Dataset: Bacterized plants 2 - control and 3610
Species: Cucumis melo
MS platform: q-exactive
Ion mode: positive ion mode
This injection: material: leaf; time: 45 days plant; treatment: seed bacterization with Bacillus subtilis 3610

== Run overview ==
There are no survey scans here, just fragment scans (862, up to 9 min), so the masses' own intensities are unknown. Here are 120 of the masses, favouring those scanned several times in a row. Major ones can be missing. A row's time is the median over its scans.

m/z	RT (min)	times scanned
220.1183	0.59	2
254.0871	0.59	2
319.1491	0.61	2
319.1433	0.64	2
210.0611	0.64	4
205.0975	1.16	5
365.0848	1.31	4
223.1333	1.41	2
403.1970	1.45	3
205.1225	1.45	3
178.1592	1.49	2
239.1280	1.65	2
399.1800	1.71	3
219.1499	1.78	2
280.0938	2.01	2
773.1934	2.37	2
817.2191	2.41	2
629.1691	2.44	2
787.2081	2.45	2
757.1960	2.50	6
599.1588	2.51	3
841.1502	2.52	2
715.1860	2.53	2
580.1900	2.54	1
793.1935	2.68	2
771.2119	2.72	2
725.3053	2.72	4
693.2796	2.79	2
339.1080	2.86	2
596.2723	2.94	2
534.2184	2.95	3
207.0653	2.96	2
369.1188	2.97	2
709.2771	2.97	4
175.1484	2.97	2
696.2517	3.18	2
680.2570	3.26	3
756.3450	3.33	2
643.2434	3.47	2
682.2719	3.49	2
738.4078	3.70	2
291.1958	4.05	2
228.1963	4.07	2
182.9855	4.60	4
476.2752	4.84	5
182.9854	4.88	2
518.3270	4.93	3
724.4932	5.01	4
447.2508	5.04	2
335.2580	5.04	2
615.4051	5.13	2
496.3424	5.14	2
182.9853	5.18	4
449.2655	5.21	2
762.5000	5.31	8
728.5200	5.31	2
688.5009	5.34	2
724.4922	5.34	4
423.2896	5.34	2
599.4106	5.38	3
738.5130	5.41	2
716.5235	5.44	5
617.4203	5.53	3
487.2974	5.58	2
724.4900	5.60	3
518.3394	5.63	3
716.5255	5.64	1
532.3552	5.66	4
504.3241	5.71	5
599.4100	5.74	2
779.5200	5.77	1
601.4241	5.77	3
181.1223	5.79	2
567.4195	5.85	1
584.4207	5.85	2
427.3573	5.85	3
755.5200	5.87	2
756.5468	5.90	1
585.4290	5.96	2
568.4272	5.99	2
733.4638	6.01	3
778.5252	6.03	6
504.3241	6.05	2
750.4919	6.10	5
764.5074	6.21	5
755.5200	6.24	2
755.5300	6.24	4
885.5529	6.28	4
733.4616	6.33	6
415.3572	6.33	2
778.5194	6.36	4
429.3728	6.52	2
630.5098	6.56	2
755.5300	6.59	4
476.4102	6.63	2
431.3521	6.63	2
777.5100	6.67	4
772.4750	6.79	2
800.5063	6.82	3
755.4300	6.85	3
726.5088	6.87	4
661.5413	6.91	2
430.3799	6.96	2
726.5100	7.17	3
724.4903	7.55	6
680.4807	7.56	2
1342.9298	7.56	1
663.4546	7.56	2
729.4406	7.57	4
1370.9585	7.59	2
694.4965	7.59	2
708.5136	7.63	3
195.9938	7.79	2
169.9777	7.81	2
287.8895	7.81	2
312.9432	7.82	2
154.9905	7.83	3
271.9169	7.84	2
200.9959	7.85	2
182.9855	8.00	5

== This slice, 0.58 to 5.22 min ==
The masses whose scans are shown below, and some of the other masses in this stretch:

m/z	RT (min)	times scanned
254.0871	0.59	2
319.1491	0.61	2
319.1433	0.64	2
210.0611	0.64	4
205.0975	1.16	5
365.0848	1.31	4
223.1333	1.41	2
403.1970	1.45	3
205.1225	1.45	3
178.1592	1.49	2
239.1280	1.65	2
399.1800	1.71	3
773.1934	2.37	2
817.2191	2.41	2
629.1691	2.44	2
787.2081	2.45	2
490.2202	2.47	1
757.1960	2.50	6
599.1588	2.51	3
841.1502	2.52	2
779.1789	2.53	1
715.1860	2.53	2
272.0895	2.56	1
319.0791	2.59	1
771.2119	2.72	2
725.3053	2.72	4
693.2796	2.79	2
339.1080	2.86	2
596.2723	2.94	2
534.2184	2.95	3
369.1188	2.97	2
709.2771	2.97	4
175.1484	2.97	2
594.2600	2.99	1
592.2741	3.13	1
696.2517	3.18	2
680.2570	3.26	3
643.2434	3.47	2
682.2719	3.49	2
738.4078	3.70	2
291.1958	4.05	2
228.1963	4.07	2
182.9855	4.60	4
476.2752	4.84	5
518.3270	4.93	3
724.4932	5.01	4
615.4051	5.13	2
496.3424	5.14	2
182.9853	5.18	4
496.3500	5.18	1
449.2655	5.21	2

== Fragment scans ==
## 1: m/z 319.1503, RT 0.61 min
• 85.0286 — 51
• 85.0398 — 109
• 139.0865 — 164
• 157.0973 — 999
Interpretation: Tentative composition C13H23N2O7+. Estimated probability 0.64.
Peak assignments:
- 157.0973: C7H13N2O2+ (C6H10O5 lost)
- 139.0865: C7H11N2O+ (C6H12O6 lost)
- 85.0398: C3H5N2O+
- 85.0286: C4H5O2+

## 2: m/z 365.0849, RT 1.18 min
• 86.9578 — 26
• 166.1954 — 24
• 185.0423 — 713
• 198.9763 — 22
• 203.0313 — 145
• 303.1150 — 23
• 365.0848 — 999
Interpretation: [M+Na]+ of C15H18O9; a weak lead is Caffeic acid hexoside, O=C(C=Cc1ccc(O)c(O)c1)OC1OC(CO)C(O)C(O)C1O or something close to it. Estimated probability 0.57.
Peak assignments:
- 365.0848: C15H18NaO9+ precursor
- 203.0313: C9H8NaO4+ (C6H10O5 lost)
- 185.0423: C6H10NaO5+ (C9H8O4 lost)
Ranked candidates for C15H18O9 [M+Na]+:
- Caffeic acid hexoside, O=C(C=Cc1ccc(O)c(O)c1)OC1OC(CO)C(O)C(O)C1O: 26%
- Caffeic acid 3-glucoside, O=C(O)C=Cc1ccc(O)c(OC2OC(CO)C(O)C(O)C2O)c1: 6%
- O=C(O)C(=Cc1ccc(O)cc1)OC1OC(CO)C(O)C(O)C1O: 5%
- Glucocaffeic acid, O=C(O)C=Cc1ccc(OC2OC(CO)C(O)C(O)C2O)c(O)c1: 4%
- something else: 59%

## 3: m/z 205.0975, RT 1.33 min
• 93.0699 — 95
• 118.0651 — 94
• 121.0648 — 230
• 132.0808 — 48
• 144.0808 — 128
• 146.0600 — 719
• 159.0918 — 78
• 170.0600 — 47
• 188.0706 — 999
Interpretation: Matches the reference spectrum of Tryptophan. Formula C11H12N2O2, ion [M+H]+, structure C(N)(Cc1c[nH]c2ccccc12)C(=O)O. The spectrum does not separate it from O=C(O)CNCc1c[nH]c2ccccc12.
Peak assignments:
- 188.0706: C11H10NO2+ (NH3 lost)
- 170.0600: C11H8NO+ (H2O + NH3 lost)
- 159.0918: C10H11N2+ (CH2O2 lost)
- 146.0600: C9H8NO+ (C2H5NO lost)
- 144.0808: C10H10N+ (CH3NO2 lost)
- 132.0808: C9H10N+ (C2H3NO2 lost)
- 118.0651: C8H8N+ (C3H5NO2 lost)

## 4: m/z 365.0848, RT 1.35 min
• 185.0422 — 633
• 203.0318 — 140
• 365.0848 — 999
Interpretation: C15H18NaO9+; most likely C15H18O9 as [M+Na]+. No structure assigned. Estimated probability 0.70.
Peak assignments:
- 365.0848: C15H18NaO9+ precursor
- 203.0318: C9H8NaO4+ (C6H10O5 lost)
- 185.0422: C6H10NaO5+ (C9H8O4 lost)
Ranked candidates for C15H18O9 [M+Na]+:
- Caffeic acid 3-glucoside, O=C(O)C=Cc1ccc(O)c(OC2OC(CO)C(O)C(O)C2O)c1: 25%
- Glucocaffeic acid, O=C(O)C=Cc1ccc(OC2OC(CO)C(O)C(O)C2O)c(O)c1: 7%
- O=C(O)C(=Cc1ccc(O)cc1)OC1OC(CO)C(O)C(O)C1O: 3%
- something else: 65%

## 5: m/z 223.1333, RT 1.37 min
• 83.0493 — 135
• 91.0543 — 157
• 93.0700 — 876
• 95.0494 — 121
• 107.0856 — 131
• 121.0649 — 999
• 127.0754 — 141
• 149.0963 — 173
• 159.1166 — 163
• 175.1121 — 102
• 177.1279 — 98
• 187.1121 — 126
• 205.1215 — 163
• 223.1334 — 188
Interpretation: Level 3: related to the [M+H-H2O]+ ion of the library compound, CC(=O)CCCCC(=O)CCCCC(=O)O, with +C (+12.0000 Da). That gives C13H19O3+. The scaffold is a hypothesis.
Peak assignments:
- 223.1334: C13H19O3+ precursor
- 205.1215: C13H17O2+ (H2O lost)
- 187.1121: C13H15O+ (2 H2O lost)
- 177.1279: C12H17O+ (CH2O2 lost)
- 175.1121: C12H15O+ (CH4O2 lost)
- 159.1166: C12H15+ (CH2O2 + H2O lost)
- 127.0754: C7H11O2+ (C6H8O lost)
- 121.0649: C8H9O+ (C5H10O2 lost)
- 107.0856: C8H11+ (C5H8O3 lost)
- 95.0494: C6H7O+ (C7H12O2 lost)
- 93.0700: C7H9+ (C6H10O3 lost)
- 91.0543: C7H7+ (C6H12O3 lost)
- 83.0493: C5H7O+ (C8H12O2 lost)

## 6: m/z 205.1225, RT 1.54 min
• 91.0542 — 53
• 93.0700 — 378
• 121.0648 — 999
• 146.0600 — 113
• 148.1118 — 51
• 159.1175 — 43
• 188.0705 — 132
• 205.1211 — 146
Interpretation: The ion is C13H17O2+. Estimated probability 1.00.
Peak assignments:
- 205.1211: C13H17O2+ precursor
- 159.1175: C12H15+ (CH2O2 lost)
- 121.0648: C8H9O+ (C5H8O lost)
- 93.0700: C7H9+ (C6H8O2 lost)
- 91.0542: C7H7+ (C6H10O2 lost)

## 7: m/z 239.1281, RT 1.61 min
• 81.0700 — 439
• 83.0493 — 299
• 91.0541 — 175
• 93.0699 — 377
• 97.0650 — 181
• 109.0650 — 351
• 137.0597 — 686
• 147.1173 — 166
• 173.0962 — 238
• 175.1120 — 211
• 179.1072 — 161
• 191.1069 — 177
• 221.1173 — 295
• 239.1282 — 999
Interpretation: C13H19O4+; most likely C13H18O4 as [M+H]+. No structure assigned. Estimated probability 0.76.
Peak assignments:
- 239.1282: C13H19O4+ precursor
- 221.1173: C13H17O3+ (H2O lost)
- 191.1069: C12H15O2+ (CH4O2 lost)
- 179.1072: C11H15O2+ (C2H4O2 lost)
- 175.1120: C12H15O+ (CH2O2 + H2O lost)
- 173.0962: C12H13O+
- 147.1173: C11H15+ (C2H4O4 lost)
- 137.0597: C8H9O2+ (C5H10O2 lost)
- 109.0650: C7H9O+ (C6H10O3 lost)
- 97.0650: C6H9O+ (C7H10O3 lost)
- 93.0699: C7H9+ (C6H10O4 lost)
- 91.0541: C7H7+ (C6H12O4 lost)
- 83.0493: C5H7O+ (C8H12O3 lost)
- 81.0700: C6H9+ (C7H10O4 lost)

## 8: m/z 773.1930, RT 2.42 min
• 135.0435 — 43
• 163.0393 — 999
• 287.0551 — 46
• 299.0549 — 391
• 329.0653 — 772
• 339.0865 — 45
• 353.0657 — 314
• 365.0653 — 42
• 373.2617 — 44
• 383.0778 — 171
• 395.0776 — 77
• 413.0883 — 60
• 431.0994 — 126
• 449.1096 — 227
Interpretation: C36H37O19+; most likely C36H36O19 as [M+H]+. No structure assigned. Estimated probability 0.99. Likely class: Flavonoids.
Peak assignments:
- 449.1096: C21H21O11+
- 413.0883: C21H17O9+
- 395.0776: C21H15O8+
- 365.0653: C20H13O7+
- 353.0657: C19H13O7+
- 339.0865: C19H15O6+
- 329.0653: C17H13O7+
- 299.0549: C16H11O6+
- 287.0551: C15H11O6+
- 163.0393: C9H7O3+
- 135.0435: C8H7O2+
Ranked candidates for C36H36O19 [M+H]+:
- O=C(C=Cc1ccc(O)c(O)c1)OCC1OC(OC2C(c3c(O)cc4oc(-c5ccc(O)c(O)c5)cc(=O)c4c3O)OC(CO)C(O)C2O)C(O)C(O)C1O (in silico): 14%
- O=C(C=Cc1ccc(O)c(O)c1)OCC1OC(Oc2cc3oc(-c4ccc(O)c(O)c4)cc(=O)c3c(O)c2C2OC(CO)C(O)C(O)C2O)C(O)C(O)C1O (in silico): 6%
- something else: 80%

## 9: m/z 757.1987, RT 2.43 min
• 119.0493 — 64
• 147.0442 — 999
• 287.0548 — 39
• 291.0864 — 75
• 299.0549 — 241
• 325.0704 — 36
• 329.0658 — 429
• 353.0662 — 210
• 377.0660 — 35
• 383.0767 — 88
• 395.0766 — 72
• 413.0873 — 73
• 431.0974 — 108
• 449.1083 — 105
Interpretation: C36H36O18, [M+H]+: Isoorientin-2''-O-(6'''-(E)-P-coumaroyl)-glucoside or an isomer (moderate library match). O=C(C=Cc1ccc(O)cc1)OCC1OC(OC2C(c3c(O)cc4oc(-c5ccc(O)c(O)c5)cc(=O)c4c3O)OC(CO)C(O)C2O)C(O)C(O)C1O.
Peak assignments:
- 449.1083: C21H21O11+
- 413.0873: C21H17O9+
- 383.0767: C20H15O8+
- 377.0660: C21H13O7+
- 353.0662: C19H13O7+
- 329.0658: C17H13O7+
- 299.0549: C16H11O6+
- 291.0864: C15H15O6+
- 287.0548: C15H11O6+
- 147.0442: C9H7O2+

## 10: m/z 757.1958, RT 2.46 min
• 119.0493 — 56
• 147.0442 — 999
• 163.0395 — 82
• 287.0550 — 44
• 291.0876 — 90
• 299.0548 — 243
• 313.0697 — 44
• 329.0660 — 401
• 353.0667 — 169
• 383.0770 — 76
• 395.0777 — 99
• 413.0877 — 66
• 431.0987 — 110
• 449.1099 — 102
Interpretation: Isoorientin 2''-[p-coumaroyl-(->6)-glucoside], O=C(C=Cc1ccc(O)cc1)OCC1OC(OC2C(c3c(O)cc4oc(-c5ccc(O)c(O)c5)cc(=O)c4c3O)OC(CO)C(O)C2O)C(O)C(O)C1O or a close isomer (C36H36O18, [M+H]+). Estimated probability 0.99.
Peak assignments:
- 431.0987: C21H19O10+
- 413.0877: C21H17O9+
- 395.0777: C21H15O8+
- 383.0770: C20H15O8+
- 353.0667: C19H13O7+
- 329.0660: C17H13O7+
- 313.0697: C17H13O6+
- 299.0548: C16H11O6+
- 287.0550: C15H11O6+
- 163.0395: C9H7O3+
- 147.0442: C9H7O2+
- 119.0493: C8H7O+
Ranked candidates for C36H36O18 [M+H]+:
- Isoorientin 2''-[p-coumaroyl-(->6)-glucoside], O=C(C=Cc1ccc(O)cc1)OCC1OC(OC2C(c3c(O)cc4oc(-c5ccc(O)c(O)c5)cc(=O)c4c3O)OC(CO)C(O)C2O)C(O)C(O)C1O: 10%
- O=C(C=Cc1ccc(O)cc1)OCC1OC(Oc2cc3oc(-c4ccc(O)c(O)c4)cc(=O)c3c(O)c2C2OC(CO)C(O)C(O)C2O)C(O)C(O)C1O (in silico): 7%
- something else: 83%

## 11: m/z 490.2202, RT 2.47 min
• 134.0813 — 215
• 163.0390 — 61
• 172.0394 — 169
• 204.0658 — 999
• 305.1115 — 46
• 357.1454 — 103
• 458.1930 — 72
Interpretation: Tentative formulas, best first: C22H37NO9P+ 0.51; C27H33NNaO6+ 0.25. Under C22H37NO9P+: assigned product ions: 458.1930 C21H33NO8P+, 357.1454 C17H26O6P+, 204.0658 C11H10NO3+, 172.0394 C10H6NO2+, 163.0390 C9H7O3+. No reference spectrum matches.

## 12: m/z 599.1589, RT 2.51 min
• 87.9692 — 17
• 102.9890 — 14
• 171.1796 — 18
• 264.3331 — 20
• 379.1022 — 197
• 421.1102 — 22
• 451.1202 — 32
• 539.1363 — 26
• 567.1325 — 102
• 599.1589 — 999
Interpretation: C24H32NaO16+; most likely C24H32O16 as [M+Na]+. No structure assigned. Estimated probability 0.87.
Peak assignments:
- 599.1589: C24H32NaO16+ precursor
- 567.1325: C23H28NaO15+ (CH4O lost)
- 539.1363: C22H28NaO14+ (C2H4O2 lost)
- 451.1202: C19H24NaO11+ (C5H8O5 lost)
- 421.1102: C18H22NaO10+ (C6H10O6 lost)
- 379.1022: C18H19O9+

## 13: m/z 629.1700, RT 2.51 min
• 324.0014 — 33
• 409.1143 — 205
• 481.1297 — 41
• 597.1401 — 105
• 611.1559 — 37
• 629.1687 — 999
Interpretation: Tentative composition C25H34NaO17+. This scan alone may not settle the call.

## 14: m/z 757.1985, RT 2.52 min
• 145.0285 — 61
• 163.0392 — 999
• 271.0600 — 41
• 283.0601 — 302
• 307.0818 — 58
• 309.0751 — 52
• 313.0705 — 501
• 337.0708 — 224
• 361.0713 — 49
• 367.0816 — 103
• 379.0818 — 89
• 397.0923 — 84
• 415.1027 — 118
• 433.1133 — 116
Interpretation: [M+H]+ of C36H36O18; a weak lead is O=C(C=Cc1ccc(O)c(O)c1)OCC1OC(OC2C(c3c(O)cc4oc(-c5ccc(O)cc5)cc(=O)c4c3O)OC(CO)C(O)C2O)C(O)C(O)C1O or something close to it. Estimated probability 0.53.
Peak assignments:
- 433.1133: C21H21O10+
- 415.1027: C21H19O9+
- 397.0923: C21H17O8+
- 379.0818: C21H15O7+
- 367.0816: C20H15O7+
- 361.0713: C21H13O6+
- 337.0708: C19H13O6+
- 313.0705: C17H13O6+
- 309.0751: C18H13O5+
- 307.0818: C15H15O7+
- 283.0601: C16H11O5+
- 271.0600: C15H11O5+
- 163.0392: C9H7O3+
- 145.0285: C9H5O2+
Ranked candidates for C36H36O18 [M+H]+:
- O=C(C=Cc1ccc(O)c(O)c1)OCC1OC(OC2C(c3c(O)cc4oc(-c5ccc(O)cc5)cc(=O)c4c3O)OC(CO)C(O)C2O)C(O)C(O)C1O: 23%
- Isovitexin 7-O-(6'''-caffeoyl)-glucopyranoside, O=C(C=Cc1ccc(O)c(O)c1)OCC1OC(Oc2cc3oc(-c4ccc(O)cc4)cc(=O)c3c(O)c2C2OC(CO)C(O)C(O)C2O)C(O)C(O)C1O: 8%
- something else: 69%

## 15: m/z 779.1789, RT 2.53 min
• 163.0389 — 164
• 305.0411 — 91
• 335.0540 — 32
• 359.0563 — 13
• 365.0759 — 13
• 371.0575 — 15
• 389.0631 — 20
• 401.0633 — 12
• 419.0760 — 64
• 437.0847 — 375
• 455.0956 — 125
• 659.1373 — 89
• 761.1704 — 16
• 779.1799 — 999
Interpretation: Comes out with scan 10, and the two masses fit one molecule, C36H36O18, as [M+H]+ there and [M+Na]+ here. Going by this scan only: [M+Na]+ of C36H36O18; a weak lead is Isovitexin 7-O-(6'''-caffeoyl)-glucopyranoside, O=C(C=Cc1ccc(O)c(O)c1)OCC1OC(Oc2cc3oc(-c4ccc(O)cc4)cc(=O)c3c(O)c2C2OC(CO)C(O)C(O)C2O)C(O)C(O)C1O or something close to it. Estimated probability 0.53. Likely class: Flavonoids.
Peak assignments:
- 779.1799: C36H36NaO18+ precursor
- 761.1704: C36H34NaO17+ (H2O lost)
- 659.1373: C32H28NaO14+ (C4H8O4 lost)
- 455.0956: C21H20NaO10+
- 437.0847: C21H18NaO9+
- 419.0760: C23H15O8+
- 389.0631: C20H14NaO7+
- 335.0540: C19H11O6+
- 305.0411: C16H10NaO5+
- 163.0389: C9H7O3+
Ranked candidates for C36H36O18 [M+Na]+:
- Isovitexin 7-O-(6'''-caffeoyl)-glucopyranoside, O=C(C=Cc1ccc(O)c(O)c1)OCC1OC(Oc2cc3oc(-c4ccc(O)cc4)cc(=O)c3c(O)c2C2OC(CO)C(O)C(O)C2O)C(O)C(O)C1O: 13%
- O=C(C=Cc1ccc(O)c(O)c1)OCC1OC(OC2C(c3c(O)cc4oc(-c5ccc(O)cc5)cc(=O)c4c3O)OC(CO)C(O)C2O)C(O)C(O)C1O: 6%
- something else: 81%

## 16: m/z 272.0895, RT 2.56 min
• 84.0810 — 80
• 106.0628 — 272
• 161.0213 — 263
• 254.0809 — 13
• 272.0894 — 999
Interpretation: C13H15NNaO4+; most likely C13H15NO4 as [M+Na]+. No structure assigned. Estimated probability 0.78.
Peak assignments:
- 272.0894: C13H15NNaO4+ precursor
- 161.0213: C7H6NaO3+ (C6H9NO lost)
- 106.0628: C5H9NNa+ (C8H6O4 lost)
- 84.0810: C5H10N+ (C8H5NaO4 lost)
Ranked candidates for C13H15NO4 [M+Na]+:
- 1-(3-hydroxybenzoyl)piperidine-2-carboxylic acid, O=C(O)C1CCCCN1C(=O)c1cccc(O)c1: 17%
- something else: 83%

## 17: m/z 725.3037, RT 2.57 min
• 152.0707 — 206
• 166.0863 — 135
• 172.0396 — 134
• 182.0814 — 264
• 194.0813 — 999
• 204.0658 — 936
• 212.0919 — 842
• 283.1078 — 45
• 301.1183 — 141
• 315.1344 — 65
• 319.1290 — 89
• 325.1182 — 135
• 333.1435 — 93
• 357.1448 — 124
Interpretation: Small ions: 152.0707 C8H10NO2+. Tentative formulas, best first: C36H45N4O12+ 0.13. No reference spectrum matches.

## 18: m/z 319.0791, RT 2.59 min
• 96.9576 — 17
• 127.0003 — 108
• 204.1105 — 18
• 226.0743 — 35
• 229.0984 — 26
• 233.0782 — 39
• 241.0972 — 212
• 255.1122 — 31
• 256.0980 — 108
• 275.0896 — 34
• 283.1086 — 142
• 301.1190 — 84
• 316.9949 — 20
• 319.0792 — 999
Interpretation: The ion is C14H16NaO7+. This ion alone may not settle the call.

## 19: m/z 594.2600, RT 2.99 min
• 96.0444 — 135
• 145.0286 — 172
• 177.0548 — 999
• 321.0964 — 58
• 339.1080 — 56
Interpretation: Small ions: 96.0444 C5H6NO+. No formula scored well. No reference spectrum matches.

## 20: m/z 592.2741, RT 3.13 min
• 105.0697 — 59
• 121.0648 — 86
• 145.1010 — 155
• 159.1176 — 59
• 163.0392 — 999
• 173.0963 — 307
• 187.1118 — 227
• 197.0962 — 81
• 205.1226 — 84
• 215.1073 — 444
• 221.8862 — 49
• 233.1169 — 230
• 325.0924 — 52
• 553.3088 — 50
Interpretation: Small ions: 145.1010 C11H13+, 121.0648 C8H9O+, 105.0697 C8H9+. No formula scored well. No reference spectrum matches.

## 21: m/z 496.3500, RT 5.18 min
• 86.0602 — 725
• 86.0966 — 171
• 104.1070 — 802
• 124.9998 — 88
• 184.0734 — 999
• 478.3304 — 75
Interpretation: Small ions: 104.1070 C5H14NO+, 86.0966 C5H12N+, 86.0602 C4H8NO+. Commonly read as 104.1070 (choline), though other structures fit. No formula scored well. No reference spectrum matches.

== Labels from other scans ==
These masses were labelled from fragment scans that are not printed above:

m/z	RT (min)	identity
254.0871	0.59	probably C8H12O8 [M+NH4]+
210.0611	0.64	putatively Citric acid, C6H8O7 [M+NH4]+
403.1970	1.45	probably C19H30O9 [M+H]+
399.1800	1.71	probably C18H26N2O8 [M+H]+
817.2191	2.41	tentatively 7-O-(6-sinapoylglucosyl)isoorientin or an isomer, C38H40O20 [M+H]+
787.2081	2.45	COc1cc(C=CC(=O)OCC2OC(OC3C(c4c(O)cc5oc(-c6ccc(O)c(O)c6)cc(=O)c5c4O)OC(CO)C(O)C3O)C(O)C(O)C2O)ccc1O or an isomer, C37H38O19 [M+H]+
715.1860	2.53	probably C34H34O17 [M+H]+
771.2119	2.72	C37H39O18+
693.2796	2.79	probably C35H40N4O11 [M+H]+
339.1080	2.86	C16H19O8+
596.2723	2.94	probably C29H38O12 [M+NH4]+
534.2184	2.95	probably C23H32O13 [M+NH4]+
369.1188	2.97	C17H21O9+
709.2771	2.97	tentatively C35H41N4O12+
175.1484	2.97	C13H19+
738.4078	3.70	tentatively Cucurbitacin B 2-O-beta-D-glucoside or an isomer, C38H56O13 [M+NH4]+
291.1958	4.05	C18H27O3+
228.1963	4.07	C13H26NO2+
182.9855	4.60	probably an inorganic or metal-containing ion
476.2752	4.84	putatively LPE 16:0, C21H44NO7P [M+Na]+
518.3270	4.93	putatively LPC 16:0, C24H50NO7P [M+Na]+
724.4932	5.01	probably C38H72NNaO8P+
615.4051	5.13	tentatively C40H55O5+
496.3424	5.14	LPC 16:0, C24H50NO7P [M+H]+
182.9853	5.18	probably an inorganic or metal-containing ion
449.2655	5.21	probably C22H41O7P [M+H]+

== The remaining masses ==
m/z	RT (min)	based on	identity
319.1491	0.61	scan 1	tentatively C13H23N2O7+
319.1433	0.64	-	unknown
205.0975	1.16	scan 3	putatively Tryptophan or an isomer, C11H12N2O2 [M+H]+
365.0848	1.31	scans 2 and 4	tentatively Caffeic acid hexoside or an isomer, C15H18O9 [M+Na]+
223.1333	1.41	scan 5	C13H19O3+
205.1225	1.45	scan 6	C13H17O2+
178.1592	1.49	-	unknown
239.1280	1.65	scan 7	probably C13H18O4 [M+H]+
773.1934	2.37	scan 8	probably C36H36O19 [M+H]+
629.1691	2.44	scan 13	tentatively C25H34NaO17+
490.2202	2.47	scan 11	unknown
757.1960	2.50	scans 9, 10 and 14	Isoorientin 2''-[p-coumaroyl-(->6)-glucoside] or an isomer, C36H36O18 [M+H]+
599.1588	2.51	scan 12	probably C24H32O16 [M+Na]+
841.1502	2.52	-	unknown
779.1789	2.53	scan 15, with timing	tentatively Isovitexin 7-O-(6'''-caffeoyl)-glucopyranoside or an isomer, C36H36O18 [M+Na]+, though it may just be [M+Na]+ of the molecule that gives 757.1960 (C36H36O18)
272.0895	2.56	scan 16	probably C13H15NO4 [M+Na]+
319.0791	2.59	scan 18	probably C14H16NaO7+
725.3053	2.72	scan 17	unknown
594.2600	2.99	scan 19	unknown
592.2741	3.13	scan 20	unknown
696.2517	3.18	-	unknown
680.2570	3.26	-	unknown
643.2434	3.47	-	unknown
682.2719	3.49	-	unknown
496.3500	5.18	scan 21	unknown